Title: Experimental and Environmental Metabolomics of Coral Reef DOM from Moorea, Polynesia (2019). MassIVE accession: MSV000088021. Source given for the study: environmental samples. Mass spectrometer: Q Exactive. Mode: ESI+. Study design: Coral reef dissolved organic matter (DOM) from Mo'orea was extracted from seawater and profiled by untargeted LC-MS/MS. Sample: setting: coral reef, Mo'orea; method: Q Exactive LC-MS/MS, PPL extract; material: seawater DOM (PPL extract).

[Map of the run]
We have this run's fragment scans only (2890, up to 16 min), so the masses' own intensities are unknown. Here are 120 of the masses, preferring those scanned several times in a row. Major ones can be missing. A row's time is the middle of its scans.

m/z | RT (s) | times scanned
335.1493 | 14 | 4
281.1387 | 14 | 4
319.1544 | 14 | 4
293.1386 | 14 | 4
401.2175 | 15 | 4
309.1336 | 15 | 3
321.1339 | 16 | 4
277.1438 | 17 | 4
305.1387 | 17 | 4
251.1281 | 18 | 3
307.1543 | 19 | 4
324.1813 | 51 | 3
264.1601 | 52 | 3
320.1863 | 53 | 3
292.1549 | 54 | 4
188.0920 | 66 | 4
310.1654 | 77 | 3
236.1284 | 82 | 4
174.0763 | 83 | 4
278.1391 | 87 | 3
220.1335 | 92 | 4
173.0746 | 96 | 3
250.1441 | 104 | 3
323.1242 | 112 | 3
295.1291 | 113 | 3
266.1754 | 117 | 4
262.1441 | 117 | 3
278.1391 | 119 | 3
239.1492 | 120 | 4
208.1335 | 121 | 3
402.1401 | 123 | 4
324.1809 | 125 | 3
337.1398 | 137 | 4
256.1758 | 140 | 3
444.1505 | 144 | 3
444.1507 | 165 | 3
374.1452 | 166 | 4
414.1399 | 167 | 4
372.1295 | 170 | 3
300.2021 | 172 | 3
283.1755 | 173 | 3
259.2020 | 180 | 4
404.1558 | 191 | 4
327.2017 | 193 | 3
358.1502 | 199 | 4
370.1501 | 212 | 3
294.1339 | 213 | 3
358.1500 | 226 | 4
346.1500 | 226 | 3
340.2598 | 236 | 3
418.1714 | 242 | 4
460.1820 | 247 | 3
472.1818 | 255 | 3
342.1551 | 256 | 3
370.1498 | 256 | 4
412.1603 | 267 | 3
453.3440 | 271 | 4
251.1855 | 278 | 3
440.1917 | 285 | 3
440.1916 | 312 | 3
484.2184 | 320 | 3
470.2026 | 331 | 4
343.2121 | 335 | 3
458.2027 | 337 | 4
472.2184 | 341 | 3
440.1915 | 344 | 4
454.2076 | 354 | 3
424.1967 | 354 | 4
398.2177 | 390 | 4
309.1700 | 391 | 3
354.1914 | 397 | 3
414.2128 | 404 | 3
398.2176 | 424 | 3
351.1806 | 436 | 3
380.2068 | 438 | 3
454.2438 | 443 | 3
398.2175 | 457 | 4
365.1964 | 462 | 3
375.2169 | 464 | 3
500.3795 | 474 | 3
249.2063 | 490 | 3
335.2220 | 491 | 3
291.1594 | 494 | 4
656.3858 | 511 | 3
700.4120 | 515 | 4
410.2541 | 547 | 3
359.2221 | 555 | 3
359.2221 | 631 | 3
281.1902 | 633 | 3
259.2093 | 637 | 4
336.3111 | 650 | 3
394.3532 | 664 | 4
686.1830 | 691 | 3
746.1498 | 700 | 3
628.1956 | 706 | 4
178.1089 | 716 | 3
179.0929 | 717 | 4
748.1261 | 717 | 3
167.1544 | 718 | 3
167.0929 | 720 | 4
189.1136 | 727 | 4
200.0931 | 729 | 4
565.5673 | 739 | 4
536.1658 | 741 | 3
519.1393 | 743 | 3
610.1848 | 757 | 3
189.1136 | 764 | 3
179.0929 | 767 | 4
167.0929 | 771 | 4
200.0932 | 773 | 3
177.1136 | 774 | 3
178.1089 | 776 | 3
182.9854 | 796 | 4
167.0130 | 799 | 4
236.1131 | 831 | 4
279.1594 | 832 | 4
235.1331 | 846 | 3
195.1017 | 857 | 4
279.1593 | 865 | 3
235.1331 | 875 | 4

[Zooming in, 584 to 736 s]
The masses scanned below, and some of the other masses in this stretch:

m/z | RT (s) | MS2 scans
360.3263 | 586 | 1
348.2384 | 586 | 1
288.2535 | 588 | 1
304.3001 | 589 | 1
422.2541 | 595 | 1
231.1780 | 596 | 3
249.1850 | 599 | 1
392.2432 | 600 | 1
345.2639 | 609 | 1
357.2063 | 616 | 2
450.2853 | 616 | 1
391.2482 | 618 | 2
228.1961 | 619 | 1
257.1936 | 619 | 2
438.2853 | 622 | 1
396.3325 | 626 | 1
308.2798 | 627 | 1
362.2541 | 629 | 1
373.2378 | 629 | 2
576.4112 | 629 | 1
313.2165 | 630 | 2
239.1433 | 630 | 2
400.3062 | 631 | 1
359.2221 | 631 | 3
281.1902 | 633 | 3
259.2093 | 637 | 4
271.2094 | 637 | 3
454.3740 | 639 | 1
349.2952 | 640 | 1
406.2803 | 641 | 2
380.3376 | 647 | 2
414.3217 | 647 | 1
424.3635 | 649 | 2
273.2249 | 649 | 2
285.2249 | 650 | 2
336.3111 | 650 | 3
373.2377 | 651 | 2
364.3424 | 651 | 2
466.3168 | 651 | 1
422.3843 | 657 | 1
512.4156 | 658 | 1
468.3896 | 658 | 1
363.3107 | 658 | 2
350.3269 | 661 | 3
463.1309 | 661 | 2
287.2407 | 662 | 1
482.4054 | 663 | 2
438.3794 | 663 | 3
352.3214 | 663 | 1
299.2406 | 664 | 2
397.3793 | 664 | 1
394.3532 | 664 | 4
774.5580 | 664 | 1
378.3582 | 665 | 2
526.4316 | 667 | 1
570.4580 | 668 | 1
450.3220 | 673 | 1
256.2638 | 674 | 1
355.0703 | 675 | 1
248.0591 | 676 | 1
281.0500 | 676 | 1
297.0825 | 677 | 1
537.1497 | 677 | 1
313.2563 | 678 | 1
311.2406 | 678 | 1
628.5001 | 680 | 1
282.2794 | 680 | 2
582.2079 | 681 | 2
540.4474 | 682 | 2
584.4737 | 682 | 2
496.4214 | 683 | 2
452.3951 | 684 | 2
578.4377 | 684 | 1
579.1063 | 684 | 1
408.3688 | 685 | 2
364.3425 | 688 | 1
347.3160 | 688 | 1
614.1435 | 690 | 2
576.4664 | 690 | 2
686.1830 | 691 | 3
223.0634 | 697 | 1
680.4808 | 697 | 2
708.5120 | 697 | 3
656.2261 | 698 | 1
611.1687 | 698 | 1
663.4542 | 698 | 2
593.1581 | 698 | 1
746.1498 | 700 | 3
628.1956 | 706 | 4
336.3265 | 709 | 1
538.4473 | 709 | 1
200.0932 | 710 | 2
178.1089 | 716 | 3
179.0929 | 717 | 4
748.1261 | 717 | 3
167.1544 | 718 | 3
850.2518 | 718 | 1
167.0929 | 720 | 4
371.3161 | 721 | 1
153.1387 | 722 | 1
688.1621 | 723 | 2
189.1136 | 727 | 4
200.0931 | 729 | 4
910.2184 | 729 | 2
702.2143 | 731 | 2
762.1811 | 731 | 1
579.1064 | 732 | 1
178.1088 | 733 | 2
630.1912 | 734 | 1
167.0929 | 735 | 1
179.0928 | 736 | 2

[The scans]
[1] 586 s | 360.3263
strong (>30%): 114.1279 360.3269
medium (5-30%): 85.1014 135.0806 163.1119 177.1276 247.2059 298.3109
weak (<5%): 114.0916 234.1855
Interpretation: Likely formula C24H41NO ([M+H]+, ion C24H42NO+).
Annotated peaks: m/z 360.3269 C24H42NO+ precursor; m/z 247.2059 C17H27O+; m/z 234.1855 C15H24NO+; m/z 177.1276 C12H17O+; m/z 163.1119 C11H15O+; m/z 135.0806 C9H11O+; m/z 114.1279 C7H16N+; m/z 114.0916 C6H12NO+; m/z 85.1014 C6H13+

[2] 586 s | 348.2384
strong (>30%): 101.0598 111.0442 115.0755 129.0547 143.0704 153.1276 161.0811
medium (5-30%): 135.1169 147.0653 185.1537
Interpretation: Likely formula C17H30O6 ([M+NH4]+, ion C17H34NO6+). Likely class: Fatty Acyls.
Annotated peaks: m/z 185.1537 C11H21O2+; m/z 161.0811 C7H13O4+; m/z 153.1276 C10H17O+; m/z 147.0653 C6H11O4+; m/z 143.0704 C7H11O3+; m/z 135.1169 C10H15+; m/z 129.0547 C6H9O3+; m/z 115.0755 C6H11O2+; m/z 111.0442 C6H7O2+; m/z 101.0598 C5H9O2+

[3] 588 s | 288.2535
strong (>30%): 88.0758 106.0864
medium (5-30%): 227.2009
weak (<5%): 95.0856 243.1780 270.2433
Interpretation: Level 2: Lauryl diethanolamide | C16H33NO3 | [M+H]+ | CCCCCCCCCCCC(=O)N(CCO)CCO Chain, branch and double-bond positions are not determined. (Fatty Acyls).
Annotated peaks: m/z 270.2433 C16H32NO2+ (H2O lost); m/z 227.2009 C14H27O2+ (C2H7NO lost); m/z 106.0864 C4H12NO2+; m/z 95.0856 C7H11+; m/z 88.0758 C4H10NO+

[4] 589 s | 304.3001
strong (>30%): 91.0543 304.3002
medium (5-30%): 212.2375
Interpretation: Benzododecinium, CCCCCCCCCCCC[N+](C)(C)Cc1ccccc1 or a close isomer (C21H38N, [M]+). Likely class: Benzene and substituted derivatives.
Annotated peaks: m/z 304.3002 C21H38N+ precursor; m/z 212.2375 C14H30N+ (C7H8 lost); m/z 91.0543 C7H7+

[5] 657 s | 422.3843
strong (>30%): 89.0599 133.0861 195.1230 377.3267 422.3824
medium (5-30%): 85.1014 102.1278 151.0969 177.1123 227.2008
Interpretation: Likely formula C23H48O5 ([M+NH4]+, ion C23H52NO5+). Likely class: Organooxygen compounds.
Candidates for C23H48O5 [M+NH4]+, with the chance of each: 0.45 2-[2-[2-(2-pentadecoxyethoxy)ethoxy]ethoxy]ethanol, CCCCCCCCCCCCCCCOCCOCCOCCOCCO; 0.03 CCCCCCCCCCCC(C)CCOCCOCCOCCOCCO (in silico); 0.52 something else
Annotated peaks: m/z 422.3824 C23H52NO5+ precursor; m/z 377.3267 C21H45O5+ (C2H7N lost); m/z 227.2008 C14H27O2+; m/z 195.1230 C8H19O5+; m/z 151.0969 C6H15O4+; m/z 85.1014 C6H13+

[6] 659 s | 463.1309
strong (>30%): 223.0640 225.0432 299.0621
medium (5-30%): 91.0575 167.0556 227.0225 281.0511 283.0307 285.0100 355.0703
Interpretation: Level 2: C23H25F3N2O5S | [M+H-2H2O]+ | CC1CN(c2ccc(OC(F)(F)F)cc2)CC(C)N1S(=O)(=O)c1cccc2c1CC(C(=O)O)C2.
Annotated peaks: m/z 355.0703 C19H10F3N2O2+; m/z 299.0621 C16H9F2N2O2+; m/z 283.0307 C15H9NO3S+•; m/z 91.0575 C4H11S+

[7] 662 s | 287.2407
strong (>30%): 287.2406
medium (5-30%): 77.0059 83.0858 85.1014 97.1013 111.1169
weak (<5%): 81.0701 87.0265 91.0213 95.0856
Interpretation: Likely formula C17H34OS ([M+H]+, ion C17H35OS+).
Annotated peaks: m/z 287.2406 C17H35OS+ precursor; m/z 111.1169 C8H15+; m/z 97.1013 C7H13+; m/z 95.0856 C7H11+; m/z 91.0213 C3H7OS+; m/z 87.0265 C4H7S+; m/z 85.1014 C6H13+; m/z 83.0858 C6H11+; m/z 81.0701 C6H9+; m/z 77.0059 C2H5OS+

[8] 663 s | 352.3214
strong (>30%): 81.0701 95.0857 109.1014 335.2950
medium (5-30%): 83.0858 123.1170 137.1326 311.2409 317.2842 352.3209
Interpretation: The ion is C22H42NO2+.
Annotated peaks: m/z 352.3209 C22H42NO2+ precursor; m/z 335.2950 C22H39O2+ (NH3 lost); m/z 317.2842 C22H37O+ (H2O + NH3 lost); m/z 137.1326 C10H17+; m/z 123.1170 C9H15+; m/z 109.1014 C8H13+; m/z 95.0857 C7H11+; m/z 83.0858 C6H11+; m/z 81.0701 C6H9+

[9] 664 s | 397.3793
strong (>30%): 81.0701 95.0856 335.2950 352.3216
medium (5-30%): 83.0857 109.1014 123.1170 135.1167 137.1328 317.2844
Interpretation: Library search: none. Formula candidates: C24H49N2O2+ 0.20. Losses from the precursor: C2H7N to 352.3216. Low-mass fragments fit 137.1328 C10H17+, 135.1167 C10H15+, 123.1170 C9H15+, 109.1014 C8H13+, 95.0856 C7H11+, 83.0857 C6H11+, 81.0701 C6H9+.

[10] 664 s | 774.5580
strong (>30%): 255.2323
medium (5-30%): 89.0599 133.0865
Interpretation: Likely CCCCCCCCCCCCCC(=O)OCCOCCOCCOCCOCCOCCOCCOCCOCCOCCOCCOCCO or a close isomer (C38H76O14, [M+NH4]+).
Annotated peaks: m/z 255.2323 C16H31O2+; m/z 133.0865 C6H13O3+; m/z 89.0599 C4H9O2+

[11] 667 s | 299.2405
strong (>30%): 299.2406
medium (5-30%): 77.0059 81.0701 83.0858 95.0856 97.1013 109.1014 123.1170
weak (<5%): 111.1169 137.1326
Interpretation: Likely formula C18H34OS ([M+H]+, ion C18H35OS+).
Annotated peaks: m/z 299.2406 C18H35OS+ precursor; m/z 137.1326 C10H17+; m/z 123.1170 C9H15+; m/z 111.1169 C8H15+; m/z 109.1014 C8H13+; m/z 97.1013 C7H13+; m/z 95.0856 C7H11+; m/z 83.0858 C6H11+; m/z 81.0701 C6H9+; m/z 77.0059 C2H5OS+

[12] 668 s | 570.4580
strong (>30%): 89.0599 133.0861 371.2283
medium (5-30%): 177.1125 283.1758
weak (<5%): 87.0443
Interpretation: Likely formula C29H60O9 ([M+NH4]+, ion C29H64NO9+). Likely class: Organooxygen compounds.
Candidates for C29H60O9 [M+NH4]+, with the chance of each: 0.26 CCCCCCCCCCCC(C)OCCOCCOCCOCCOCCOCCOCCOCCO; 0.14 CCCCCCCCCCCCCOCCOCCOCCOCCOCCOCCOCCOCCO; 0.04 CCCCCCCCCCC(CC)OCCOCCOCCOCCOCCOCCOCCOCCO (in silico); 0.03 CCCCCCC(CCCCCC)OCCOCCOCCOCCOCCOCCOCCOCCO (in silico); 0.53 something else
Annotated peaks: m/z 371.2283 C16H35O9+; m/z 283.1758 C12H27O7+; m/z 177.1125 C8H17O4+; m/z 133.0861 C6H13O3+; m/z 89.0599 C4H9O2+; m/z 87.0443 C4H7O2+

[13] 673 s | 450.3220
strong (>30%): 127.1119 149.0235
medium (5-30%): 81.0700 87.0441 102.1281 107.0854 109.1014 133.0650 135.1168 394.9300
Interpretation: The ion is C26H44NO5+.
Annotated peaks: m/z 149.0235 C8H5O3+; m/z 135.1168 C10H15+; m/z 133.0650 C9H9O+; m/z 127.1119 C8H15O+; m/z 109.1014 C8H13+; m/z 107.0854 C8H11+; m/z 102.1281 C6H16N+; m/z 87.0441 C4H7O2+; m/z 81.0700 C6H9+

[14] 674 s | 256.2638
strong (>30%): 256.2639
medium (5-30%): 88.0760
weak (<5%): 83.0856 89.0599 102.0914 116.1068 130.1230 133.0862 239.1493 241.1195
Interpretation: Tentatively Palmitamide, CCCCCCCCCCCCCCCC(N)=O or a related isomer (C16H33NO, [M+H]+). Likely class: Fatty Acyls.
Annotated peaks: m/z 256.2639 C16H34NO+ precursor; m/z 130.1230 C7H16NO+; m/z 116.1068 C6H14NO+; m/z 102.0914 C5H12NO+; m/z 88.0760 C4H10NO+; m/z 83.0856 C6H11+

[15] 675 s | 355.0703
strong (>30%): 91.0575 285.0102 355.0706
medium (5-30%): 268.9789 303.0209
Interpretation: Likely siloxane background ion.

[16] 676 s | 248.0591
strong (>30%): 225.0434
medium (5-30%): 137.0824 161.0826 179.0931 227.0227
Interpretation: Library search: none. No formula scored well. Low-mass fragments fit 161.0826 C8H9N4+.

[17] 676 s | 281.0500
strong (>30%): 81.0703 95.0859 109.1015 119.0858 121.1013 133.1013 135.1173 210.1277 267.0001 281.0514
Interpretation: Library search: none. No formula scored well. Low-mass fragments fit 119.0858 C9H11+, 95.0859 C7H11+, 81.0703 C6H9+.

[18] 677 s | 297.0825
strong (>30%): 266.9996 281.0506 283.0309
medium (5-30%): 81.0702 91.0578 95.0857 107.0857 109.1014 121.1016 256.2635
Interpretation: Likely metal adduct ion.

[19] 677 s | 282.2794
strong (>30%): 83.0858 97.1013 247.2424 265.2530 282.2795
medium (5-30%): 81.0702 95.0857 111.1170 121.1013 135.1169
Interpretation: The ion is C18H36NO+. Likely class: Fatty Acyls.
Annotated peaks: m/z 282.2795 C18H36NO+ precursor; m/z 265.2530 C18H33O+ (NH3 lost); m/z 247.2424 C18H31+ (H2O + NH3 lost); m/z 135.1169 C10H15+; m/z 121.1013 C9H13+; m/z 111.1170 C8H15+; m/z 97.1013 C7H13+; m/z 95.0857 C7H11+; m/z 83.0858 C6H11+; m/z 81.0702 C6H9+

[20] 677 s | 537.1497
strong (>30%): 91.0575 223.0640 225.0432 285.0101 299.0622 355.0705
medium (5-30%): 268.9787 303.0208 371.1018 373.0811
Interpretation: Likely siloxane background ion.

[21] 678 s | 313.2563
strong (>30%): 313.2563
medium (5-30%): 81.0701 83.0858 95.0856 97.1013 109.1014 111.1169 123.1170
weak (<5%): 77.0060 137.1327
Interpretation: Tentative composition C19H37OS+.
Annotated peaks: m/z 313.2563 C19H37OS+ precursor; m/z 137.1327 C10H17+; m/z 123.1170 C9H15+; m/z 111.1169 C8H15+; m/z 109.1014 C8H13+; m/z 97.1013 C7H13+; m/z 95.0856 C7H11+; m/z 83.0858 C6H11+; m/z 81.0701 C6H9+; m/z 77.0060 C2H5OS+

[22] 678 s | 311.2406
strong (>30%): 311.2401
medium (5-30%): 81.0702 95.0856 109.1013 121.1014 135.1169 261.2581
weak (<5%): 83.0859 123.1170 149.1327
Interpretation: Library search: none. Formula candidates: C19H35OS+ 0.45. Low-mass fragments fit 149.1327 C11H17+, 135.1169 C10H15+, 123.1170 C9H15+, 121.1014 C9H13+, 109.1013 C8H13+, 95.0856 C7H11+, 83.0859 C6H11+, 81.0702 C6H9+.

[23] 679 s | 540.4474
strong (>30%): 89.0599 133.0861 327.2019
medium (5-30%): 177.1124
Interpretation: Tentatively CCCCCCCCCCCCCCOCCOCCOCCOCCOCCOCCOCCO or a related isomer (C28H58O8, [M+NH4]+). Likely class: Organooxygen compounds.
Annotated peaks: m/z 327.2019 C14H31O8+

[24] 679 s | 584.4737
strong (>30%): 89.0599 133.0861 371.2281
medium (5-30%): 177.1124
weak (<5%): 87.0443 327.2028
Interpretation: Tentatively CCCCCCCCCCCCCCOCCOCCOCCOCCOCCOCCOCCOCCO or a related isomer (C30H62O9, [M+NH4]+). Likely class: Organooxygen compounds.
Annotated peaks: m/z 371.2281 C16H35O9+; m/z 327.2028 C14H31O8+; m/z 177.1124 C8H17O4+; m/z 133.0861 C6H13O3+; m/z 89.0599 C4H9O2+; m/z 87.0443 C4H7O2+

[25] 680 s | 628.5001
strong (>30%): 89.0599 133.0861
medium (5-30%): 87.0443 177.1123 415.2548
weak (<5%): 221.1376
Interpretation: Tentatively CCCCCCCCCCCCCCOCCOCCOCCOCCOCCOCCOCCOCCOCCO or a related isomer (C32H66O10, [M+NH4]+). Likely class: Organooxygen compounds.
Annotated peaks: m/z 415.2548 C18H39O10+; m/z 177.1123 C8H17O4+; m/z 133.0861 C6H13O3+; m/z 89.0599 C4H9O2+; m/z 87.0443 C4H7O2+

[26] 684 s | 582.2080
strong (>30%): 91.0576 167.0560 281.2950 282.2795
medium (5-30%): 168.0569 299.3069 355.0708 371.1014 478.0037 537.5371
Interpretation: Likely siloxane background ion. A better scan would help confirm this.

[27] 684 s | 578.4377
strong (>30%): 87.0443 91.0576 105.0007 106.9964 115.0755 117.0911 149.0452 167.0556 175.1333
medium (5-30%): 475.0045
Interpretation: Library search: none. No formula scored well. Low-mass fragments fit 149.0452 C5H9O5+, 117.0911 C6H13O2+, 115.0755 C6H11O2+, 87.0443 C4H7O2+.

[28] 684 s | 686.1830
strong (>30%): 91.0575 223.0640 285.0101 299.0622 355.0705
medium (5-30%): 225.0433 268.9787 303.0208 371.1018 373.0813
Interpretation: Likely siloxane background ion.

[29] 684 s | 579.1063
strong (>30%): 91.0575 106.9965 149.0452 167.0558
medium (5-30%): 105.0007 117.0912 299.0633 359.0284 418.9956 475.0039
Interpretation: Likely siloxane background ion. A better scan would help confirm this.

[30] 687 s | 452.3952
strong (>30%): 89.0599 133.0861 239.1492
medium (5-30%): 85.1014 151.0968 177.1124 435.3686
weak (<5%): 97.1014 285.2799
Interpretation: Likely CCCCCCCCCCCCCCOCCOCCOCCOCCOCCO or a close isomer (C24H50O6, [M+NH4]+). Likely class: Organooxygen compounds.
Annotated peaks: m/z 435.3686 C24H51O6+ (NH3 lost); m/z 239.1492 C10H23O6+; m/z 151.0968 C6H15O4+; m/z 97.1014 C7H13+; m/z 85.1014 C6H13+

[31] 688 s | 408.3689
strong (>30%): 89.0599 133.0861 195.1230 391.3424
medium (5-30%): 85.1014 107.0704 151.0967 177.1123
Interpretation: Tentatively 2-[2-[2-(2-tetradecoxyethoxy)ethoxy]ethoxy]ethanol, CCCCCCCCCCCCCCOCCOCCOCCOCCO or a related isomer (C22H46O5, [M+NH4]+). Likely class: Organooxygen compounds.
Annotated peaks: m/z 391.3424 C22H47O5+ (NH3 lost); m/z 195.1230 C8H19O5+; m/z 151.0967 C6H15O4+; m/z 107.0704 C4H11O3+; m/z 85.1014 C6H13+

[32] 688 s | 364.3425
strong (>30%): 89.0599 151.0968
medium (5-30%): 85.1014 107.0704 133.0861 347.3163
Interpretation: Tentatively 2-[2-(2-tetradecoxyethoxy)ethoxy]ethanol, CCCCCCCCCCCCCCOCCOCCOCCO or a related isomer (C20H42O4, [M+NH4]+). Likely class: Organooxygen compounds.
Annotated peaks: m/z 347.3163 C20H43O4+ (NH3 lost); m/z 151.0968 C6H15O4+; m/z 107.0704 C4H11O3+; m/z 85.1014 C6H13+

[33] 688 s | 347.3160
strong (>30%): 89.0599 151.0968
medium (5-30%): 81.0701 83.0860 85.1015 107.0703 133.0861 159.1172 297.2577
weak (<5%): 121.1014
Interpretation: Comes out with scan 32, and the two masses fit one molecule, C20H42O4, as [M+NH4]+ there and [M+H]+ here. Tentatively 2-[2-(2-tetradecoxyethoxy)ethoxy]ethanol, CCCCCCCCCCCCCCOCCOCCOCCO or a related isomer (C20H42O4, [M+H]+).
Annotated peaks: m/z 151.0968 C6H15O4+; m/z 121.1014 C9H13+; m/z 107.0703 C4H11O3+; m/z 85.1015 C6H13+; m/z 83.0860 C6H11+; m/z 81.0701 C6H9+

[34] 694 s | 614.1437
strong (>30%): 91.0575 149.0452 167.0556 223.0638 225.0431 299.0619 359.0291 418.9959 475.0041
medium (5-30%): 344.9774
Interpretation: Likely siloxane background ion.

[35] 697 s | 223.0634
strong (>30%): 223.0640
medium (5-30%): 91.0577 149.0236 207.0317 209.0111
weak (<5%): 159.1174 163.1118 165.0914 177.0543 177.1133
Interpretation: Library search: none. No formula scored well.

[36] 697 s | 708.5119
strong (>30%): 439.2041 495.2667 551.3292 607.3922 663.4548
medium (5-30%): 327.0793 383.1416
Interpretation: Likely siloxane background ion. A better scan would help confirm this.

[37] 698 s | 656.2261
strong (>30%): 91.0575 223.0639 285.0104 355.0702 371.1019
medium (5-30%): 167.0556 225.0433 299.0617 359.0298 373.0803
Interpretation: Likely siloxane background ion.

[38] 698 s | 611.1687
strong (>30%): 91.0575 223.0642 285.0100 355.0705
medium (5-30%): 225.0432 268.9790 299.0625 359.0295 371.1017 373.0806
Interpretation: Likely siloxane background ion.

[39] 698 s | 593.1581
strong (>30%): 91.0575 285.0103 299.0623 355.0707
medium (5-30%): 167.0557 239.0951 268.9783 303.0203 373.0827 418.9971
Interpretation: Likely siloxane background ion.

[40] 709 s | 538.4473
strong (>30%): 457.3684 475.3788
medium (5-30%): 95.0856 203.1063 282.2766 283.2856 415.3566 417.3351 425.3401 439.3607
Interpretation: Tentative composition C32H60NO5+.
Annotated peaks: m/z 475.3788 C30H51O4+; m/z 457.3684 C30H49O3+; m/z 203.1063 C13H15O2+; m/z 95.0856 C7H11+

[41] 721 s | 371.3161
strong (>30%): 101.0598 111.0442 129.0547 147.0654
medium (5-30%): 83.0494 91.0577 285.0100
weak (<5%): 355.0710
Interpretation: [M+H]+ of C22H42O4, probably Di(2-ethylhexyl) adipate, CCCCC(CC)COC(=O)CCCCC(=O)OCC(CC)CCCC.
Candidates for C22H42O4 [M+H]+, with the chance of each: 0.75 Di(2-ethylhexyl) adipate, CCCCC(CC)COC(=O)CCCCC(=O)OCC(CC)CCCC; 0.07 Dioctyl adipate, CCCCCCCCOC(=O)CCCCC(=O)OCCCCCCCC; 0.18 something else
Annotated peaks: m/z 147.0654 C6H11O4+; m/z 129.0547 C6H9O3+; m/z 111.0442 C6H7O2+; m/z 101.0598 C5H9O2+; m/z 83.0494 C5H7O+

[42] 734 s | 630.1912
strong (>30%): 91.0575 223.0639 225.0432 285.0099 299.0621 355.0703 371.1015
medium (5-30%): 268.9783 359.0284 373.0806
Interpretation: Likely siloxane background ion.

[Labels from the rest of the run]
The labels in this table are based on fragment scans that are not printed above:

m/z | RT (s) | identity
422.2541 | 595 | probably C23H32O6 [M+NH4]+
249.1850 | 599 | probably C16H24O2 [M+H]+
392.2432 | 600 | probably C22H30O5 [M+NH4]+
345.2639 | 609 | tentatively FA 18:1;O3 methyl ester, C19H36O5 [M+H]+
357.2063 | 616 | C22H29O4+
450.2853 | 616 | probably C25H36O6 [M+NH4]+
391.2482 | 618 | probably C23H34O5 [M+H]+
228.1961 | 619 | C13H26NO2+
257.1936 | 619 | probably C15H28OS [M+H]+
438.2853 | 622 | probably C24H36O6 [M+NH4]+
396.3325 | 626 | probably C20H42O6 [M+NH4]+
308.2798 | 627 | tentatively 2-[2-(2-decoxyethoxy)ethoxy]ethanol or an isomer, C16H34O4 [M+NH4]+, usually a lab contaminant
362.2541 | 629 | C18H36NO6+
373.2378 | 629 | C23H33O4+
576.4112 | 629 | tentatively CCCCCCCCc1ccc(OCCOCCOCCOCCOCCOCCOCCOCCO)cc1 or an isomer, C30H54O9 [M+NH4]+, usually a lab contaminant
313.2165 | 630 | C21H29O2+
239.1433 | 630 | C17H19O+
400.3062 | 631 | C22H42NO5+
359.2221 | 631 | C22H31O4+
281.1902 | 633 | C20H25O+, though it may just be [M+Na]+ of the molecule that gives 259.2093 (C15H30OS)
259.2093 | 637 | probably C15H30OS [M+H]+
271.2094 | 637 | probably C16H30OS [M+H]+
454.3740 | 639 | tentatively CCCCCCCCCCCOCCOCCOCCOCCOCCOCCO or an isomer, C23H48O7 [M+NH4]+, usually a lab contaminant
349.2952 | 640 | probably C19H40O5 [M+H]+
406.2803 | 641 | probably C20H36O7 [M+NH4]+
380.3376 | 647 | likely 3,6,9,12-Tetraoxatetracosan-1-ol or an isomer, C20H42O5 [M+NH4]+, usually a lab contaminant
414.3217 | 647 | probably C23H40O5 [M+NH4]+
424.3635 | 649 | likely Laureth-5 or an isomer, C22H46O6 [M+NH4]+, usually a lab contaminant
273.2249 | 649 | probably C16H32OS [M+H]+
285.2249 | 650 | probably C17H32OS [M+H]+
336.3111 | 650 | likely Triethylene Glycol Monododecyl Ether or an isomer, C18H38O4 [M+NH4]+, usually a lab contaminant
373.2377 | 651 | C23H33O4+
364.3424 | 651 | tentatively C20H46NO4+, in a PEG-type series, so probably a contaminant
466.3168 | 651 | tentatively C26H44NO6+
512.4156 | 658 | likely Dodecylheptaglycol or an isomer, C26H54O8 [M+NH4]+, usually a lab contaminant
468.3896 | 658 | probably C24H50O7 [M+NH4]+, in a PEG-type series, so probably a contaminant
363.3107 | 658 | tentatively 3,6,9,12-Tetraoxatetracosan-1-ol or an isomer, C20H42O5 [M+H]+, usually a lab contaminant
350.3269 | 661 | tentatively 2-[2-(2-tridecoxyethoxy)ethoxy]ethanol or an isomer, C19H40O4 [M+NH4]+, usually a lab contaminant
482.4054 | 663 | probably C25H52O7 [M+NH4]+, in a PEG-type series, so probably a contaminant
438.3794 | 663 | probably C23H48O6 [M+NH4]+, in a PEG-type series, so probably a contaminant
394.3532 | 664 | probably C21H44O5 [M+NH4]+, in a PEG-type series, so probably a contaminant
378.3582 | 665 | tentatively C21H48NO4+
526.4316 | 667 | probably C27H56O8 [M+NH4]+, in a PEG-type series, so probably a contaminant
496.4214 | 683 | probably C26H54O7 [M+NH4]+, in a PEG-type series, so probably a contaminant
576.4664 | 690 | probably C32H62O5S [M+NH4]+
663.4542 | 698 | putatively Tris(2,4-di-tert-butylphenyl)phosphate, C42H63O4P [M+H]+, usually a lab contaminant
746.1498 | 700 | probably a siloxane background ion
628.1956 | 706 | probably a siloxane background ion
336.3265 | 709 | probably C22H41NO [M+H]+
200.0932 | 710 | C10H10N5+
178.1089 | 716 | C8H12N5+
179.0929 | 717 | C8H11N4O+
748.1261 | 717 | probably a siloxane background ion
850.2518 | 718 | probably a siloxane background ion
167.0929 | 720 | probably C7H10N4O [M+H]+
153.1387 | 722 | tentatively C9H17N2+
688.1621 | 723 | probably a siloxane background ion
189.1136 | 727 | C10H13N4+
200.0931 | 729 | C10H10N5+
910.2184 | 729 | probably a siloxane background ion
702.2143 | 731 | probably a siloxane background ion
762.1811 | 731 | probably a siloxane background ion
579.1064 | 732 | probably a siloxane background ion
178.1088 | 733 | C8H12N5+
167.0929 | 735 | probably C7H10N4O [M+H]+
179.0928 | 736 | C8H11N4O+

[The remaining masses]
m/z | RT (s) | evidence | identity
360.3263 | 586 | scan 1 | probably C24H41NO [M+H]+
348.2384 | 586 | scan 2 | probably C17H30O6 [M+NH4]+
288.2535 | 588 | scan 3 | putatively Lauryl diethanolamide or an isomer, C16H33NO3 [M+H]+, usually a lab contaminant
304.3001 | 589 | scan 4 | Benzododecinium or an isomer, C21H38N [M]+, usually a lab contaminant
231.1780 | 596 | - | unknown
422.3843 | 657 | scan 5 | probably C23H48O5 [M+NH4]+
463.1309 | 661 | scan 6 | putatively CC1CN(c2ccc(OC(F)(F)F)cc2)CC(C)N1S(=O)(=O)c1cccc2c1CC(C(=O)O)C2, C23H25F3N2O5S [M+H-2H2O]+
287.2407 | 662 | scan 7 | probably C17H34OS [M+H]+
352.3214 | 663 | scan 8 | C22H42NO2+
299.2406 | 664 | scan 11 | probably C18H34OS [M+H]+
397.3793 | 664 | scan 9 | unknown
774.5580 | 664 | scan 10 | likely CCCCCCCCCCCCCC(=O)OCCOCCOCCOCCOCCOCCOCCOCCOCCOCCOCCOCCO or an isomer, C38H76O14 [M+NH4]+, usually a lab contaminant
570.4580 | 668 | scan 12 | probably C29H60O9 [M+NH4]+, in a PEG-type series, so probably a contaminant
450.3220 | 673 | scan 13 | C26H44NO5+
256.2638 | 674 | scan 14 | tentatively Palmitamide or an isomer, C16H33NO [M+H]+, usually a lab contaminant
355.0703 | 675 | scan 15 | probably a siloxane background ion
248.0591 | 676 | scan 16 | unknown
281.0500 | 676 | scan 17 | unknown
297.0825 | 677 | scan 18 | probably a metal adduct ion
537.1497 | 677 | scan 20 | probably a siloxane background ion
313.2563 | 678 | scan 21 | tentatively C19H37OS+
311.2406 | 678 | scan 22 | unknown
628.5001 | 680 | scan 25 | tentatively CCCCCCCCCCCCCCOCCOCCOCCOCCOCCOCCOCCOCCOCCO or an isomer, C32H66O10 [M+NH4]+, usually a lab contaminant
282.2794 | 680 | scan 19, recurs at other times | C18H36NO+ (perhaps background, or a peak's tail)
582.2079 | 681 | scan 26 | probably a siloxane background ion
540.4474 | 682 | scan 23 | tentatively CCCCCCCCCCCCCCOCCOCCOCCOCCOCCOCCOCCO or an isomer, C28H58O8 [M+NH4]+, usually a lab contaminant
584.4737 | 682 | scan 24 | tentatively CCCCCCCCCCCCCCOCCOCCOCCOCCOCCOCCOCCOCCO or an isomer, C30H62O9 [M+NH4]+, usually a lab contaminant
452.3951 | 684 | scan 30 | likely CCCCCCCCCCCCCCOCCOCCOCCOCCOCCO or an isomer, C24H50O6 [M+NH4]+, usually a lab contaminant
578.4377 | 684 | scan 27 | unknown
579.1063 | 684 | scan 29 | probably a siloxane background ion
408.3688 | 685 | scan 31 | tentatively 2-[2-[2-(2-tetradecoxyethoxy)ethoxy]ethoxy]ethanol or an isomer, C22H46O5 [M+NH4]+, usually a lab contaminant
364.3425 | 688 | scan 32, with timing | probably [M+NH4]+ of the molecule that gives 347.3160 (tentatively 2-[2-(2-tetradecoxyethoxy)ethoxy]ethanol or an isomer), usually a lab contaminant
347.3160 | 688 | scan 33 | tentatively 2-[2-(2-tetradecoxyethoxy)ethoxy]ethanol or an isomer, C20H42O4 [M+H]+, usually a lab contaminant
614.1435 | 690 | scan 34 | probably a siloxane background ion
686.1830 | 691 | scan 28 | probably a siloxane background ion
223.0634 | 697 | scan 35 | unknown
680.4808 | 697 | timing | probably [M+NH4]+ of the molecule that gives 663.4542 (putatively Tris(2,4-di-tert-butylphenyl)phosphate), usually a lab contaminant
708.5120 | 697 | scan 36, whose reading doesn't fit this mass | unknown
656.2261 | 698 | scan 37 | probably a siloxane background ion
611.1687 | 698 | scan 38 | probably a siloxane background ion
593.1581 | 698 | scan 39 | probably a siloxane background ion
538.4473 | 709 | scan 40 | tentatively C32H60NO5+
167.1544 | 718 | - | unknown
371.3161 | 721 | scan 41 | likely Di(2-ethylhexyl) adipate, C22H42O4 [M+H]+, usually a lab contaminant
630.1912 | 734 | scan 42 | probably a siloxane background ion

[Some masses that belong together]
- At 688 s, 2 masses probably come from one molecule, tentatively 2-[2-(2-tetradecoxyethoxy)ethoxy]ethanol or an isomer (C20H42O4), usually a lab contaminant: 347.3160 [M+H]+ and 364.3425 [M+NH4]+.
- At 698 s, 2 masses probably come from one molecule, putatively Tris(2,4-di-tert-butylphenyl)phosphate (C42H63O4P), usually a lab contaminant: 663.4542 [M+H]+ and 680.4808 [M+NH4]+.